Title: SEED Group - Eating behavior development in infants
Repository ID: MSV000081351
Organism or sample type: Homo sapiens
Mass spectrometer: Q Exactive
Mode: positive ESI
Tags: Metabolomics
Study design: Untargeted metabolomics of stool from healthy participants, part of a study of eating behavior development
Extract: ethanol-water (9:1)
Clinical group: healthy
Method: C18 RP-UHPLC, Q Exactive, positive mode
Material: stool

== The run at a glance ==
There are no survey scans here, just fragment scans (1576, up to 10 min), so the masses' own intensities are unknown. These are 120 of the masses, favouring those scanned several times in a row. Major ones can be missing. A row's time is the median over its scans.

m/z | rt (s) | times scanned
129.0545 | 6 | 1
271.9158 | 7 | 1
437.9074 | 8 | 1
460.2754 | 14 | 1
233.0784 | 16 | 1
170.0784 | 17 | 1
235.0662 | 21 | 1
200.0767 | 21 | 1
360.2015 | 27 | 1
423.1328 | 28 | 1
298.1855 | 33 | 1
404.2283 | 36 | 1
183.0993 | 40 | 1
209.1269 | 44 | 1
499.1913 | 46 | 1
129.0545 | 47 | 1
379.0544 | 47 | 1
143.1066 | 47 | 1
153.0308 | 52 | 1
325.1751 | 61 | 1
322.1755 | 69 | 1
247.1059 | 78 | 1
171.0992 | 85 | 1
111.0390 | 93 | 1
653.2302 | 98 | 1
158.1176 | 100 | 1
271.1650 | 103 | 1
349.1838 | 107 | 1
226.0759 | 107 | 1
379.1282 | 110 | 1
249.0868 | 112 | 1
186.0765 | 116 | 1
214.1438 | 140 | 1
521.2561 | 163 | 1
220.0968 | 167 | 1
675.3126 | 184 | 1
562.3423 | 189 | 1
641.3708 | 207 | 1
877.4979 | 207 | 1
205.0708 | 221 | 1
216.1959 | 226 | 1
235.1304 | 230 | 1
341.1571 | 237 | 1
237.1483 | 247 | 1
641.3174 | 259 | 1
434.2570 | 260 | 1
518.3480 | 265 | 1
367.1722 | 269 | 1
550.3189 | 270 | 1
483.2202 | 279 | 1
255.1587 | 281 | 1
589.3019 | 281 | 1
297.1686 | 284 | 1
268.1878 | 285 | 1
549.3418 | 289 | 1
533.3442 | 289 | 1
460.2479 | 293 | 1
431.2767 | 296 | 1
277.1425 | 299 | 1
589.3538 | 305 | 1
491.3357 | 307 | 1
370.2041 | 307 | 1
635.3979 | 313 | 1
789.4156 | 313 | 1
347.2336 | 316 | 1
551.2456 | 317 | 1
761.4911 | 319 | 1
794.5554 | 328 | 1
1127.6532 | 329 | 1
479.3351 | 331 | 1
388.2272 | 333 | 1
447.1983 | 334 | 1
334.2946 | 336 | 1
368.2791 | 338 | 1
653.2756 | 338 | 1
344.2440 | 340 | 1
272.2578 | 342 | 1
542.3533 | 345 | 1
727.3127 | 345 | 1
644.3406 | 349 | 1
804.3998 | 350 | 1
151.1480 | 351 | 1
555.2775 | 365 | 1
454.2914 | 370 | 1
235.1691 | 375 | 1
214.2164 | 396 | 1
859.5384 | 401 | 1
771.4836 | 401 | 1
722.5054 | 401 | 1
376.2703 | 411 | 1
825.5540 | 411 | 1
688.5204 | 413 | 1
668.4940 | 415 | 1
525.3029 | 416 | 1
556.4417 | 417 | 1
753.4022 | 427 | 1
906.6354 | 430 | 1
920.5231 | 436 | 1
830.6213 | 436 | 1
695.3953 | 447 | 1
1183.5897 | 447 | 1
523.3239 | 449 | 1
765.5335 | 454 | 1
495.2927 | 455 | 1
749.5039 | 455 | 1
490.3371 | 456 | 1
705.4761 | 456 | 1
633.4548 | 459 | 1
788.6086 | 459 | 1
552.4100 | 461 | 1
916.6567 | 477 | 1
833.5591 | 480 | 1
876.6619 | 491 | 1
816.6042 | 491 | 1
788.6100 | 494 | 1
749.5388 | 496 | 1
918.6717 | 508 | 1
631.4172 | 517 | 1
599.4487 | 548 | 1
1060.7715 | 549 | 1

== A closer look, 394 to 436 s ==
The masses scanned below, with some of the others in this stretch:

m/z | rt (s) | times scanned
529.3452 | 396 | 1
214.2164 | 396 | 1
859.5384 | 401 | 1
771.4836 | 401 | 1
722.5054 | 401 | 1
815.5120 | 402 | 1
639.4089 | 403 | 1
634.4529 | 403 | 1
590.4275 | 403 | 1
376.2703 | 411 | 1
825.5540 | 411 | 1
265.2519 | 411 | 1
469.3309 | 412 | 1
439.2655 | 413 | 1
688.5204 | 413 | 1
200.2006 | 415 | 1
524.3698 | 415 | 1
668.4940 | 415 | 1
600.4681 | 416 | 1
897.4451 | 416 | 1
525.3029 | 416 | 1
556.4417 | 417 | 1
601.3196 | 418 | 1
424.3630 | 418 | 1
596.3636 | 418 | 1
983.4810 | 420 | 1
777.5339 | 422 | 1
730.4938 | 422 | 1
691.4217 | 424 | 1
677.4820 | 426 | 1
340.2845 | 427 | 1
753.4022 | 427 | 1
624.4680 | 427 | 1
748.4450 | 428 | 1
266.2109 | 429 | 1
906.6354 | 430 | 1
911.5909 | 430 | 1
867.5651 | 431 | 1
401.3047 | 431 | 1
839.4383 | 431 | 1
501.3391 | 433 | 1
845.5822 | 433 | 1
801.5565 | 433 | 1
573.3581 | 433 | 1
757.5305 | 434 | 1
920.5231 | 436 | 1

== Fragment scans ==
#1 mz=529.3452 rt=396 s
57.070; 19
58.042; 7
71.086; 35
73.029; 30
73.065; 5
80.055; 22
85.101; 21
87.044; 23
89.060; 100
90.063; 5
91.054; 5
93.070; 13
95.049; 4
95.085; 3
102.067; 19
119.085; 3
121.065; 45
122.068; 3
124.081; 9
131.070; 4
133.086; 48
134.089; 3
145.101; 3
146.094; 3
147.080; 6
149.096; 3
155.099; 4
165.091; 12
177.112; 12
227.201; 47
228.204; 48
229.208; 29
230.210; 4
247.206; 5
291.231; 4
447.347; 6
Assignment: Fragments with one fitting formula: 93.070 C7H9+, 91.054 C7H7+, 89.060 C4H9O2+, 87.044 C4H7O2+, 85.101 C6H13+, 73.065 C4H9O+, 73.029 C3H5O2+, 71.086 C5H11+, 57.070 C4H9+.

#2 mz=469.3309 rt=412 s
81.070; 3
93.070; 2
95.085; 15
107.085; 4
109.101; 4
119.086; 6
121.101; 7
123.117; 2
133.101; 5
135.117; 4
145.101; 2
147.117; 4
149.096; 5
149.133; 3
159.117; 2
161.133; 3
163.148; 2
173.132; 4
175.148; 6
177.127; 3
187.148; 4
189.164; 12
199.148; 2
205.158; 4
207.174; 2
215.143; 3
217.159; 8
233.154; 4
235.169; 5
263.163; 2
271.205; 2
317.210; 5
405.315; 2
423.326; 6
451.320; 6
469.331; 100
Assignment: Composition C30H45O4+; not identified further. Estimated probability 1.00. Class: Prenol lipids.
Peaks:
  81.070 C6H9+
  93.070 C7H9+
  95.085 C7H11+
  107.085 C8H11+
  109.101 C8H13+
  119.086 C9H11+
  121.101 C9H13+
  123.117 C9H15+
  135.117 C10H15+
  145.101 C11H13+
  147.117 C11H15+
  149.096 C10H13O+
  149.133 C11H17+
  159.117 C12H15+
  161.133 C12H17+
  163.148 C12H19+
  173.132 C13H17+
  175.148 C13H19+
  177.127 C12H17O+
  187.148 C14H19+
  189.164 C14H21+
  199.148 C15H19+
  205.158 C14H21O+
  207.174 C14H23O+
  215.143 C15H19O+
  217.159 C15H21O+
  233.154 C15H21O2+
  235.169 C15H23O2+
  263.163 C16H23O3+
  271.205 C19H27O+
  317.210 C20H29O3+
  405.315 C29H41O+ (loss of CH2O2 + H2O)
  423.326 C29H43O2+ (loss of CH2O2)
  451.320 C30H43O3+ (loss of H2O)
  469.331 C30H45O4+ (precursor)

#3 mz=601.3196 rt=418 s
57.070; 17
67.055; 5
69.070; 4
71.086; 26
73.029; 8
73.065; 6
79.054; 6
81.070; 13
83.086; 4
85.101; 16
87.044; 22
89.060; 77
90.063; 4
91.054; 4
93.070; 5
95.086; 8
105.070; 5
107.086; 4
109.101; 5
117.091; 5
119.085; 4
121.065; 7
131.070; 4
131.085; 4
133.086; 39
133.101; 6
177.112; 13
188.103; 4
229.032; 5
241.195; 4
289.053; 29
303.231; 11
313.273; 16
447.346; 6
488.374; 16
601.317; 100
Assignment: C28H50NaO12+; most likely C28H50O12 as [M+Na]+. No structure assigned. This ion alone may not settle the call. Estimated probability 0.93.
Peaks:
  57.070 C4H9+
  67.055 C5H7+
  69.070 C5H9+
  71.086 C5H11+
  73.029 C3H5O2+
  73.065 C4H9O+
  79.054 C6H7+
  81.070 C6H9+
  83.086 C6H11+
  85.101 C6H13+
  87.044 C4H7O2+
  89.060 C4H9O2+
  91.054 C7H7+
  93.070 C7H9+
  95.086 C7H11+
  105.070 C8H9+
  107.086 C8H11+
  109.101 C8H13+
  117.091 C6H13O2+
  119.085 C9H11+
  121.065 C8H9O+
  131.070 C6H11O3+
  131.085 C10H11+
  177.112 C8H17O4+
  229.032 C7H10NaO7+
  241.195 C18H25+
  289.053 C9H14NaO9+
  313.273 C19H37O3+
  601.317 C28H50NaO12+ (precursor)

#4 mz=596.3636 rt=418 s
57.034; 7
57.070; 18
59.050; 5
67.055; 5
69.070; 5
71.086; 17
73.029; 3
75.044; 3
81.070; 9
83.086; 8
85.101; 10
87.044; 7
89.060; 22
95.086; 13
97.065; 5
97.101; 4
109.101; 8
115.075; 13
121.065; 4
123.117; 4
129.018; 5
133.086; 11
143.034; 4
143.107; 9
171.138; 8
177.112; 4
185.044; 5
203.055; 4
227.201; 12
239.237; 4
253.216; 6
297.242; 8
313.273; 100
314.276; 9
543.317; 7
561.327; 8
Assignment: Comes out with scan 3, and the two masses fit one molecule, C28H50O12, as [M+Na]+ there and [M+NH4]+ here. The ion is then C28H54NO12+.
Peaks:
  57.034 C3H5O+
  57.070 C4H9+
  59.050 C3H7O+
  67.055 C5H7+
  69.070 C5H9+
  71.086 C5H11+
  81.070 C6H9+
  83.086 C6H11+
  85.101 C6H13+
  87.044 C4H7O2+
  89.060 C4H9O2+
  95.086 C7H11+
  97.065 C6H9O+
  97.101 C7H13+
  109.101 C8H13+
  115.075 C6H11O2+
  129.018 C5H5O4+
  143.034 C6H7O4+
  143.107 C8H15O2+
  171.138 C10H19O2+
  185.044 C8H9O5+
  227.201 C14H27O2+
  239.237 C16H31O+
  253.216 C16H29O2+
  297.242 C18H33O3+
  313.273 C19H37O3+
  543.317 C28H47O10+ (loss of 2 H2O + NH3)
  561.327 C28H49O11+ (loss of H2O + NH3)

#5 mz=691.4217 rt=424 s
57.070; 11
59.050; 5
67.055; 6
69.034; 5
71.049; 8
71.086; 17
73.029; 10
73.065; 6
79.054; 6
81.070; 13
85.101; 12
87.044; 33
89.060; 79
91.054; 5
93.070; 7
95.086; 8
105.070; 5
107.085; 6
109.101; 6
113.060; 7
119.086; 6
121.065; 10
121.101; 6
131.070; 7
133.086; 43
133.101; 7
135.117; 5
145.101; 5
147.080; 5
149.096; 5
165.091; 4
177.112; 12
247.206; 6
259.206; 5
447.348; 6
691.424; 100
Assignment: C33H64NaO13+; most likely C33H64O13 as [M+Na]+. No structure assigned. Estimated probability 0.92. Class: Carboxylic acids and derivatives. This ion alone may not settle the call.
Peaks:
  57.070 C4H9+
  59.050 C3H7O+
  67.055 C5H7+
  69.034 C4H5O+
  71.049 C4H7O+
  71.086 C5H11+
  73.029 C3H5O2+
  73.065 C4H9O+
  79.054 C6H7+
  81.070 C6H9+
  85.101 C6H13+
  87.044 C4H7O2+
  89.060 C4H9O2+
  91.054 C7H7+
  93.070 C7H9+
  95.086 C7H11+
  105.070 C8H9+
  107.085 C8H11+
  109.101 C8H13+
  113.060 C6H9O2+
  119.086 C9H11+
  121.065 C8H9O+
  121.101 C9H13+
  131.070 C6H11O3+
  135.117 C10H15+
  145.101 C11H13+
  147.080 C10H11O+
  149.096 C10H13O+
  165.091 C10H13O2+
  177.112 C8H17O4+
  247.206 C17H27O+
  259.206 C18H27O+
  691.424 C33H64NaO13+ (precursor)

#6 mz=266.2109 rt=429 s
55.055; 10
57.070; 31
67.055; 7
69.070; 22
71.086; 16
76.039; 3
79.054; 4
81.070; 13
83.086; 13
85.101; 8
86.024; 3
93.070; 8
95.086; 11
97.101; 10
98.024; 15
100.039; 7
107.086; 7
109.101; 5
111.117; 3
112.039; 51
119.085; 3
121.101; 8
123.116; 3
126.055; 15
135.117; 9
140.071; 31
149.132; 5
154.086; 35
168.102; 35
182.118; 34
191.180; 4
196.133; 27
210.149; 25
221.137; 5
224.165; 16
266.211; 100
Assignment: Composition C16H28NO2+; not identified further. Estimated probability 0.98.
Peaks:
  55.055 C4H7+
  57.070 C4H9+
  67.055 C5H7+
  69.070 C5H9+
  71.086 C5H11+
  76.039 C2H6NO2+
  79.054 C6H7+
  81.070 C6H9+
  83.086 C6H11+
  85.101 C6H13+
  86.024 C3H4NO2+
  93.070 C7H9+
  95.086 C7H11+
  97.101 C7H13+
  98.024 C4H4NO2+
  100.039 C4H6NO2+
  107.086 C8H11+
  109.101 C8H13+
  111.117 C8H15+
  112.039 C5H6NO2+
  119.085 C9H11+
  121.101 C9H13+
  123.116 C9H15+
  126.055 C6H8NO2+
  135.117 C10H15+
  140.071 C7H10NO2+
  149.132 C11H17+
  154.086 C8H12NO2+
  168.102 C9H14NO2+ (loss of C7H14)
  182.118 C10H16NO2+ (loss of C6H12)
  191.180 C14H23+ (loss of C2H5NO2)
  196.133 C11H18NO2+ (loss of C5H10)
  210.149 C12H20NO2+ (loss of C4H8)
  224.165 C13H22NO2+ (loss of C3H6)
  266.211 C16H28NO2+ (precursor)

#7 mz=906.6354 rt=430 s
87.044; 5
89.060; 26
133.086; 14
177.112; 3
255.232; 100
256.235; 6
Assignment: [M+NH4]+ of C44H88O17; probably CCCCCCCCCCCCCC(=O)OCCOCCOCCOCCOCCOCCOCCOCCOCCOCCOCCOCCOCCOCCOCCO or a near isomer. Estimated probability 0.77. Class: Fatty Acyls.
Peaks:
  87.044 C4H7O2+
  89.060 C4H9O2+
  255.232 C16H31O2+

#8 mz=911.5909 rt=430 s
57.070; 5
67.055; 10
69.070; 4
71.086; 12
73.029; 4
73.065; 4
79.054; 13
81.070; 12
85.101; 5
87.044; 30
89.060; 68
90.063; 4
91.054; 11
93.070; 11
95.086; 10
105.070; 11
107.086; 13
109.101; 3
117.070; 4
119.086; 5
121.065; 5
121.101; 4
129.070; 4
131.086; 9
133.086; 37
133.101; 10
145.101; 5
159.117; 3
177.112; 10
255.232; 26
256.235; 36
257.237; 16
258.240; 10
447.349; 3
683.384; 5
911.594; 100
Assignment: Appears at about the same time as scan 7, and the two masses fit one molecule, C44H88O17, as [M+NH4]+ there and [M+Na]+ here. [M+Na]+ of C44H88O17; probably CCCCCCCCCCCCCC(=O)OCCOCCOCCOCCOCCOCCOCCOCCOCCOCCOCCOCCOCCOCCOCCO or a near isomer. Estimated probability 0.73. Class: Fatty Acyls. This ion alone may not settle the call.
Peaks:
  57.070 C4H9+
  67.055 C5H7+
  69.070 C5H9+
  71.086 C5H11+
  73.029 C3H5O2+
  73.065 C4H9O+
  79.054 C6H7+
  81.070 C6H9+
  85.101 C6H13+
  87.044 C4H7O2+
  89.060 C4H9O2+
  91.054 C7H7+
  93.070 C7H9+
  95.086 C7H11+
  105.070 C8H9+
  107.086 C8H11+
  109.101 C8H13+
  117.070 C9H9+
  119.086 C9H11+
  121.065 C8H9O+
  121.101 C9H13+
  129.070 C10H9+
  131.086 C10H11+
  145.101 C11H13+
  159.117 C12H15+
  177.112 C8H17O4+
  255.232 C16H31O2+
  447.349 C28H47O4+
  683.384 C30H60NaO15+
  911.594 C44H88NaO17+ (precursor)

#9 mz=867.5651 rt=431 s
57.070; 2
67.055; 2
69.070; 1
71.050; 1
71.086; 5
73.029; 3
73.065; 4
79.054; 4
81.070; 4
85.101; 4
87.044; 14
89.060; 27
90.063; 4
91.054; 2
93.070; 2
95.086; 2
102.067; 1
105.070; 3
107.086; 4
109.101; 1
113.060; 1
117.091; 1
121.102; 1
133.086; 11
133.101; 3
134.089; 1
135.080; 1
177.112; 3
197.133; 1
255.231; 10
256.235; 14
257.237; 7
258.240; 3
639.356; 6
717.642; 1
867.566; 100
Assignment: Tentatively CCCCCCCCCCCCCC(=O)OCCOCCOCCOCCOCCOCCOCCOCCOCCOCCOCCOCCOCCOCCO or a related isomer (C42H84O16, [M+Na]+). This ion alone may not settle the call. Estimated probability 0.55.
Peaks:
  57.070 C4H9+
  67.055 C5H7+
  69.070 C5H9+
  71.086 C5H11+
  73.029 C3H5O2+
  73.065 C4H9O+
  79.054 C6H7+
  81.070 C6H9+
  85.101 C6H13+
  87.044 C4H7O2+
  89.060 C4H9O2+
  91.054 C7H7+
  93.070 C7H9+
  95.086 C7H11+
  105.070 C8H9+
  107.086 C8H11+
  109.101 C8H13+
  113.060 C6H9O2+
  177.112 C8H17O4+
  255.231 C16H31O2+
  639.356 C28H56NaO14+
  867.566 C42H84NaO16+ (precursor)

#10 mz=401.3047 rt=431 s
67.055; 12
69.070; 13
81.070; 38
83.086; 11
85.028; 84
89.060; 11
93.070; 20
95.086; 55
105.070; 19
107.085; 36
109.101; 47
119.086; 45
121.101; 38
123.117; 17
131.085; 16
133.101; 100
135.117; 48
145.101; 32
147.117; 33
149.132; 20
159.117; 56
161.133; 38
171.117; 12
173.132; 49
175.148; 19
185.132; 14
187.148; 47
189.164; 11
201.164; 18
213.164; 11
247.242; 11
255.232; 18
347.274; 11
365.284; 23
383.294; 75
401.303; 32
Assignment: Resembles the [M+H-H2O]+ spectrum of ChenoDeoxyCholic acid (CC(CCC(=O)O)C1CCC2C3C(O)CC4CC(O)CCC4(C)C3CCC12C, m/z 375.2894); the precursor differs by +C2H2. Ion formula C26H41O3+. The scaffold is a hypothesis.
Peaks:
  67.055 C5H7+
  69.070 C5H9+
  81.070 C6H9+
  83.086 C6H11+
  93.070 C7H9+
  95.086 C7H11+
  105.070 C8H9+
  107.085 C8H11+
  109.101 C8H13+
  119.086 C9H11+
  121.101 C9H13+
  123.117 C9H15+
  131.085 C10H11+
  135.117 C10H15+
  145.101 C11H13+
  147.117 C11H15+
  149.132 C11H17+
  159.117 C12H15+
  161.133 C12H17+
  171.117 C13H15+
  173.132 C13H17+
  175.148 C13H19+
  185.132 C14H17+
  187.148 C14H19+
  189.164 C14H21+
  201.164 C15H21+
  347.274 C26H35+ (loss of 3 H2O)
  365.284 C26H37O+ (loss of 2 H2O)
  383.294 C26H39O2+ (loss of H2O)
  401.303 C26H41O3+ (precursor)

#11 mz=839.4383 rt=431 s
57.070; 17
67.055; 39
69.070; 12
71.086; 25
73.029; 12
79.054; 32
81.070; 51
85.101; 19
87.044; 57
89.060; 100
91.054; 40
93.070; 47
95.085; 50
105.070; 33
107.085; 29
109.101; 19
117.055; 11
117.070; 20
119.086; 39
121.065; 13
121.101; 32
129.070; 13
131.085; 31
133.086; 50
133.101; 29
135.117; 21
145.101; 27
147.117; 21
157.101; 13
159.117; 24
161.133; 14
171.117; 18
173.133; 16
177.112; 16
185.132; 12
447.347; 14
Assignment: Fragments with one fitting formula: 173.133 C13H17+, 171.117 C13H15+, 161.133 C12H17+, 159.117 C12H15+, 157.101 C12H13+, 147.117 C11H15+, 145.101 C11H13+, 135.117 C10H15+, 131.085 C10H11+, 129.070 C10H9+, 121.101 C9H13+, 119.086 C9H11+, 117.070 C9H9+, 117.055 C5H9O3+, 109.101 C8H13+, 107.085 C8H11+, 105.070 C8H9+, 95.085 C7H11+, 93.070 C7H9+, 91.054 C7H7+, 89.060 C4H9O2+, 87.044 C4H7O2+, 85.101 C6H13+, 81.070 C6H9+, 79.054 C6H7+, 73.029 C3H5O2+, 71.086 C5H11+, 69.070 C5H9+, 67.055 C5H7+, 57.070 C4H9+.

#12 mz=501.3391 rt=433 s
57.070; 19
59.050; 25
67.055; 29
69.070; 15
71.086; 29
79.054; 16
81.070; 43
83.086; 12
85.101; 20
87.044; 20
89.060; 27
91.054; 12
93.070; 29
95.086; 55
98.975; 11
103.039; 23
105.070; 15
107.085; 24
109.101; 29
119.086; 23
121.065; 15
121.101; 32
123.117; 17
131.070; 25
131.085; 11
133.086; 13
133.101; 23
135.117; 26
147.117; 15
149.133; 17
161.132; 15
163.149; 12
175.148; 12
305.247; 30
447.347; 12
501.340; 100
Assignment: Tentative composition C27H49O8+. This ion alone may not settle the call. Estimated probability 0.54.
Peaks:
  57.070 C4H9+
  59.050 C3H7O+
  67.055 C5H7+
  69.070 C5H9+
  71.086 C5H11+
  79.054 C6H7+
  81.070 C6H9+
  83.086 C6H11+
  85.101 C6H13+
  87.044 C4H7O2+
  91.054 C7H7+
  93.070 C7H9+
  95.086 C7H11+
  103.039 C4H7O3+
  105.070 C8H9+
  107.085 C8H11+
  109.101 C8H13+
  119.086 C9H11+
  121.065 C8H9O+
  121.101 C9H13+
  123.117 C9H15+
  131.070 C6H11O3+
  131.085 C10H11+
  135.117 C10H15+
  147.117 C11H15+
  149.133 C11H17+
  161.132 C12H17+
  163.149 C12H19+
  175.148 C13H19+
  305.247 C20H33O2+
  501.340 C27H49O8+ (precursor)

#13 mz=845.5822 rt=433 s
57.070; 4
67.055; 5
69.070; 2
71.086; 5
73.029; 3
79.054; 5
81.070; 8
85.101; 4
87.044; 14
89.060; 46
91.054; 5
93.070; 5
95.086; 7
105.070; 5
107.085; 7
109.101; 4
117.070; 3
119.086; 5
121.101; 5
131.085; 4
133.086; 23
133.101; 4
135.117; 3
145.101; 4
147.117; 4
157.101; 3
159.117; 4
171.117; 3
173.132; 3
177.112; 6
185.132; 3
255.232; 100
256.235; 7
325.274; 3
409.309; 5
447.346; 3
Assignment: Appears at about the same time as scan 9, and the two masses fit one molecule, C42H84O16, as [M+Na]+ there and [M+H]+ here. Tentatively CCCCCCCCCCCCCC(=O)OCCOCCOCCOCCOCCOCCOCCOCCOCCOCCOCCOCCOCCOCCO or a related isomer (C42H84O16, [M+H]+). This scan alone may not settle the call. Estimated probability 0.56.
Peaks:
  57.070 C4H9+
  67.055 C5H7+
  71.086 C5H11+
  79.054 C6H7+
  81.070 C6H9+
  87.044 C4H7O2+
  89.060 C4H9O2+
  91.054 C7H7+
  93.070 C7H9+
  95.086 C7H11+
  105.070 C8H9+
  107.085 C8H11+
  119.086 C9H11+
  121.101 C9H13+
  131.085 C10H11+
  145.101 C11H13+
  159.117 C12H15+
  177.112 C8H17O4+
  255.232 C16H31O2+
  409.309 C28H41O2+

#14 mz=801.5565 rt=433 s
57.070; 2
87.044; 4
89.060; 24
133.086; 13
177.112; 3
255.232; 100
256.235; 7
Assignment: [M+H]+ of C40H80O15; probably CCCCCCCCCCCCCC(=O)OCCOCCOCCOCCOCCOCCOCCOCCOCCOCCOCCOCCOCCO or a near isomer. Estimated probability 0.75.
Peaks:
  87.044 C4H7O2+
  89.060 C4H9O2+
  255.232 C16H31O2+

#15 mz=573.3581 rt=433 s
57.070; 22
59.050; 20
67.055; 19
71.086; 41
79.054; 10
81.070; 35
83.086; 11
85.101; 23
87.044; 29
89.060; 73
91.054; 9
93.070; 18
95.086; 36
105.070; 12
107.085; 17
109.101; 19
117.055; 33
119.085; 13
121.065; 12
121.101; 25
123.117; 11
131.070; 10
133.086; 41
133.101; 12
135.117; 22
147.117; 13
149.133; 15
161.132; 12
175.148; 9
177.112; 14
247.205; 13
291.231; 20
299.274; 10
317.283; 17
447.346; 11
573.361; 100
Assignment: C28H54NaO10+; most likely C28H54O10 as [M+Na]+. No structure assigned. This scan alone may not settle the call. Estimated probability 0.75.
Peaks:
  57.070 C4H9+
  59.050 C3H7O+
  67.055 C5H7+
  71.086 C5H11+
  79.054 C6H7+
  81.070 C6H9+
  83.086 C6H11+
  85.101 C6H13+
  87.044 C4H7O2+
  89.060 C4H9O2+
  91.054 C7H7+
  93.070 C7H9+
  95.086 C7H11+
  105.070 C8H9+
  107.085 C8H11+
  109.101 C8H13+
  117.055 C5H9O3+
  119.085 C9H11+
  121.065 C8H9O+
  121.101 C9H13+
  123.117 C9H15+
  131.070 C6H11O3+
  135.117 C10H15+
  147.117 C11H15+
  149.133 C11H17+
  161.132 C12H17+
  175.148 C13H19+
  177.112 C8H17O4+
  247.205 C17H27O+
  291.231 C19H31O2+
  299.274 C22H35+
  317.283 C20H38NaO+
  447.346 C26H48NaO4+
  573.361 C28H54NaO10+ (precursor)

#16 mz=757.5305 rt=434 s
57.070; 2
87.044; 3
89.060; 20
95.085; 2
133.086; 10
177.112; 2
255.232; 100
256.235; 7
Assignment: [M+H]+ of C38H76O14; probably CCCCCCCCCCCCCC(=O)OCCOCCOCCOCCOCCOCCOCCOCCOCCOCCOCCOCCO or a near isomer. Estimated probability 0.73.
Peaks:
  89.060 C4H9O2+
  255.232 C16H31O2+

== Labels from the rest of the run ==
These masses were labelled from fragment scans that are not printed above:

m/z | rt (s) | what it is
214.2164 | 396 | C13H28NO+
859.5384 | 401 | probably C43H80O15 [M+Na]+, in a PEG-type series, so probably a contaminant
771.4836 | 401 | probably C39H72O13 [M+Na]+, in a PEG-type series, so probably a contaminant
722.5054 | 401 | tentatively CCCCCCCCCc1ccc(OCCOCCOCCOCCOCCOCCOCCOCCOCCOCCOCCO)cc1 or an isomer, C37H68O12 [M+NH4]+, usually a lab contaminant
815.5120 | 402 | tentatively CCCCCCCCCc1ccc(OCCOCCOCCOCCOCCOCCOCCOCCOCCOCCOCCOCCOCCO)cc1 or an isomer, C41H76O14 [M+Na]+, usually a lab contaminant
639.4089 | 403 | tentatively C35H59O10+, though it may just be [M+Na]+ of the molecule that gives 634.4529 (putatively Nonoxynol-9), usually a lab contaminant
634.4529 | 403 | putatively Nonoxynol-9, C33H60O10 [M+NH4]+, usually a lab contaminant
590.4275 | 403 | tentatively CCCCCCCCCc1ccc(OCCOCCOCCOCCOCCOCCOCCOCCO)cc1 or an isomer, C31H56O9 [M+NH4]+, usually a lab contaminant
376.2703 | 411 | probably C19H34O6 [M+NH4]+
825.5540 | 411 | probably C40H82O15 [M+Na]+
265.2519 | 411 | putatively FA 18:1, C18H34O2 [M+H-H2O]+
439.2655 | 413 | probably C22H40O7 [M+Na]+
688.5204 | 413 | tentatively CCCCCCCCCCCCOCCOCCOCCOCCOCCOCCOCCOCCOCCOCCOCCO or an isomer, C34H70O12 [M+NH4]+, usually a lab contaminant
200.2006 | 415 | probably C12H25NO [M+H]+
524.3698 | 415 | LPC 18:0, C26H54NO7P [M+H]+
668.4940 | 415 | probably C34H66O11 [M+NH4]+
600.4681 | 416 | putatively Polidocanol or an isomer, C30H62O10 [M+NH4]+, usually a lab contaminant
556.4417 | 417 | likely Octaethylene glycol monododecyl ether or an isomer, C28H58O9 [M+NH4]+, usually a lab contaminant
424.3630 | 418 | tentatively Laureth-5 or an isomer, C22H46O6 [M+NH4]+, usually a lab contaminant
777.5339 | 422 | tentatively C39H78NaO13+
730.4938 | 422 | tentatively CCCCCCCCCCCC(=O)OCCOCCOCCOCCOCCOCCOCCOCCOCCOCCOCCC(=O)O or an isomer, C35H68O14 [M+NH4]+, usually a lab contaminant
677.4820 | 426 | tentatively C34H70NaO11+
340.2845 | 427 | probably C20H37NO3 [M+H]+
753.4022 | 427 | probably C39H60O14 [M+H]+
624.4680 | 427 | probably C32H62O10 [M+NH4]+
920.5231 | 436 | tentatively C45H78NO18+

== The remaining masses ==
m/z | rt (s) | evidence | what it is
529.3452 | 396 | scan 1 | unknown
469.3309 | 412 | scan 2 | C30H45O4+
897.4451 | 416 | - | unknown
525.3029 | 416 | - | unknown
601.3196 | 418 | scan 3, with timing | probably [M+Na]+ of the molecule that gives 596.3636 (C28H50O12)
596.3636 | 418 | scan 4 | probably C28H50O12 [M+NH4]+
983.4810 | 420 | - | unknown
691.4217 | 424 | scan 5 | probably C33H64O13 [M+Na]+
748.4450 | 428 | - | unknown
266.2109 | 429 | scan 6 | C16H28NO2+
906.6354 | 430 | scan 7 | likely CCCCCCCCCCCCCC(=O)OCCOCCOCCOCCOCCOCCOCCOCCOCCOCCOCCOCCOCCOCCOCCO or an isomer, C44H88O17 [M+NH4]+, usually a lab contaminant
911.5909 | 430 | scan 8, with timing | probably [M+Na]+ of the molecule that gives 906.6354 (C44H88O17), usually a lab contaminant
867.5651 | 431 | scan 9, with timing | probably [M+Na]+ of the molecule that gives 845.5822 (C42H84O16), usually a lab contaminant
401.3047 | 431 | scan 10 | C26H41O3+
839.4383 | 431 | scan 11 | unknown
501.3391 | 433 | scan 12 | tentatively C27H49O8+
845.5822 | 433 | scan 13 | tentatively CCCCCCCCCCCCCC(=O)OCCOCCOCCOCCOCCOCCOCCOCCOCCOCCOCCOCCOCCOCCO or an isomer, C42H84O16 [M+H]+, usually a lab contaminant
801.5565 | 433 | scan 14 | likely CCCCCCCCCCCCCC(=O)OCCOCCOCCOCCOCCOCCOCCOCCOCCOCCOCCOCCOCCO or an isomer, C40H80O15 [M+H]+, usually a lab contaminant
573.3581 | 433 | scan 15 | probably C28H54O10 [M+Na]+
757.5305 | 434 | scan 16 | likely CCCCCCCCCCCCCC(=O)OCCOCCOCCOCCOCCOCCOCCOCCOCCOCCOCCOCCO or an isomer, C38H76O14 [M+H]+, usually a lab contaminant

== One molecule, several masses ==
- At 418 s, 2 masses probably come from one molecule, C28H50O12: 596.3636 [M+NH4]+ and 601.3196 [M+Na]+.
- At 430 s, 2 masses probably come from one molecule, likely CCCCCCCCCCCCCC(=O)OCCOCCOCCOCCOCCOCCOCCOCCOCCOCCOCCOCCOCCOCCOCCO or an isomer (C44H88O17), usually a lab contaminant: 906.6354 [M+NH4]+ and 911.5909 [M+Na]+.
- At 433 s, 2 masses probably come from one molecule, tentatively CCCCCCCCCCCCCC(=O)OCCOCCOCCOCCOCCOCCOCCOCCOCCOCCOCCOCCOCCOCCO or an isomer (C42H84O16), usually a lab contaminant: 845.5822 [M+H]+ and 867.5651 [M+Na]+.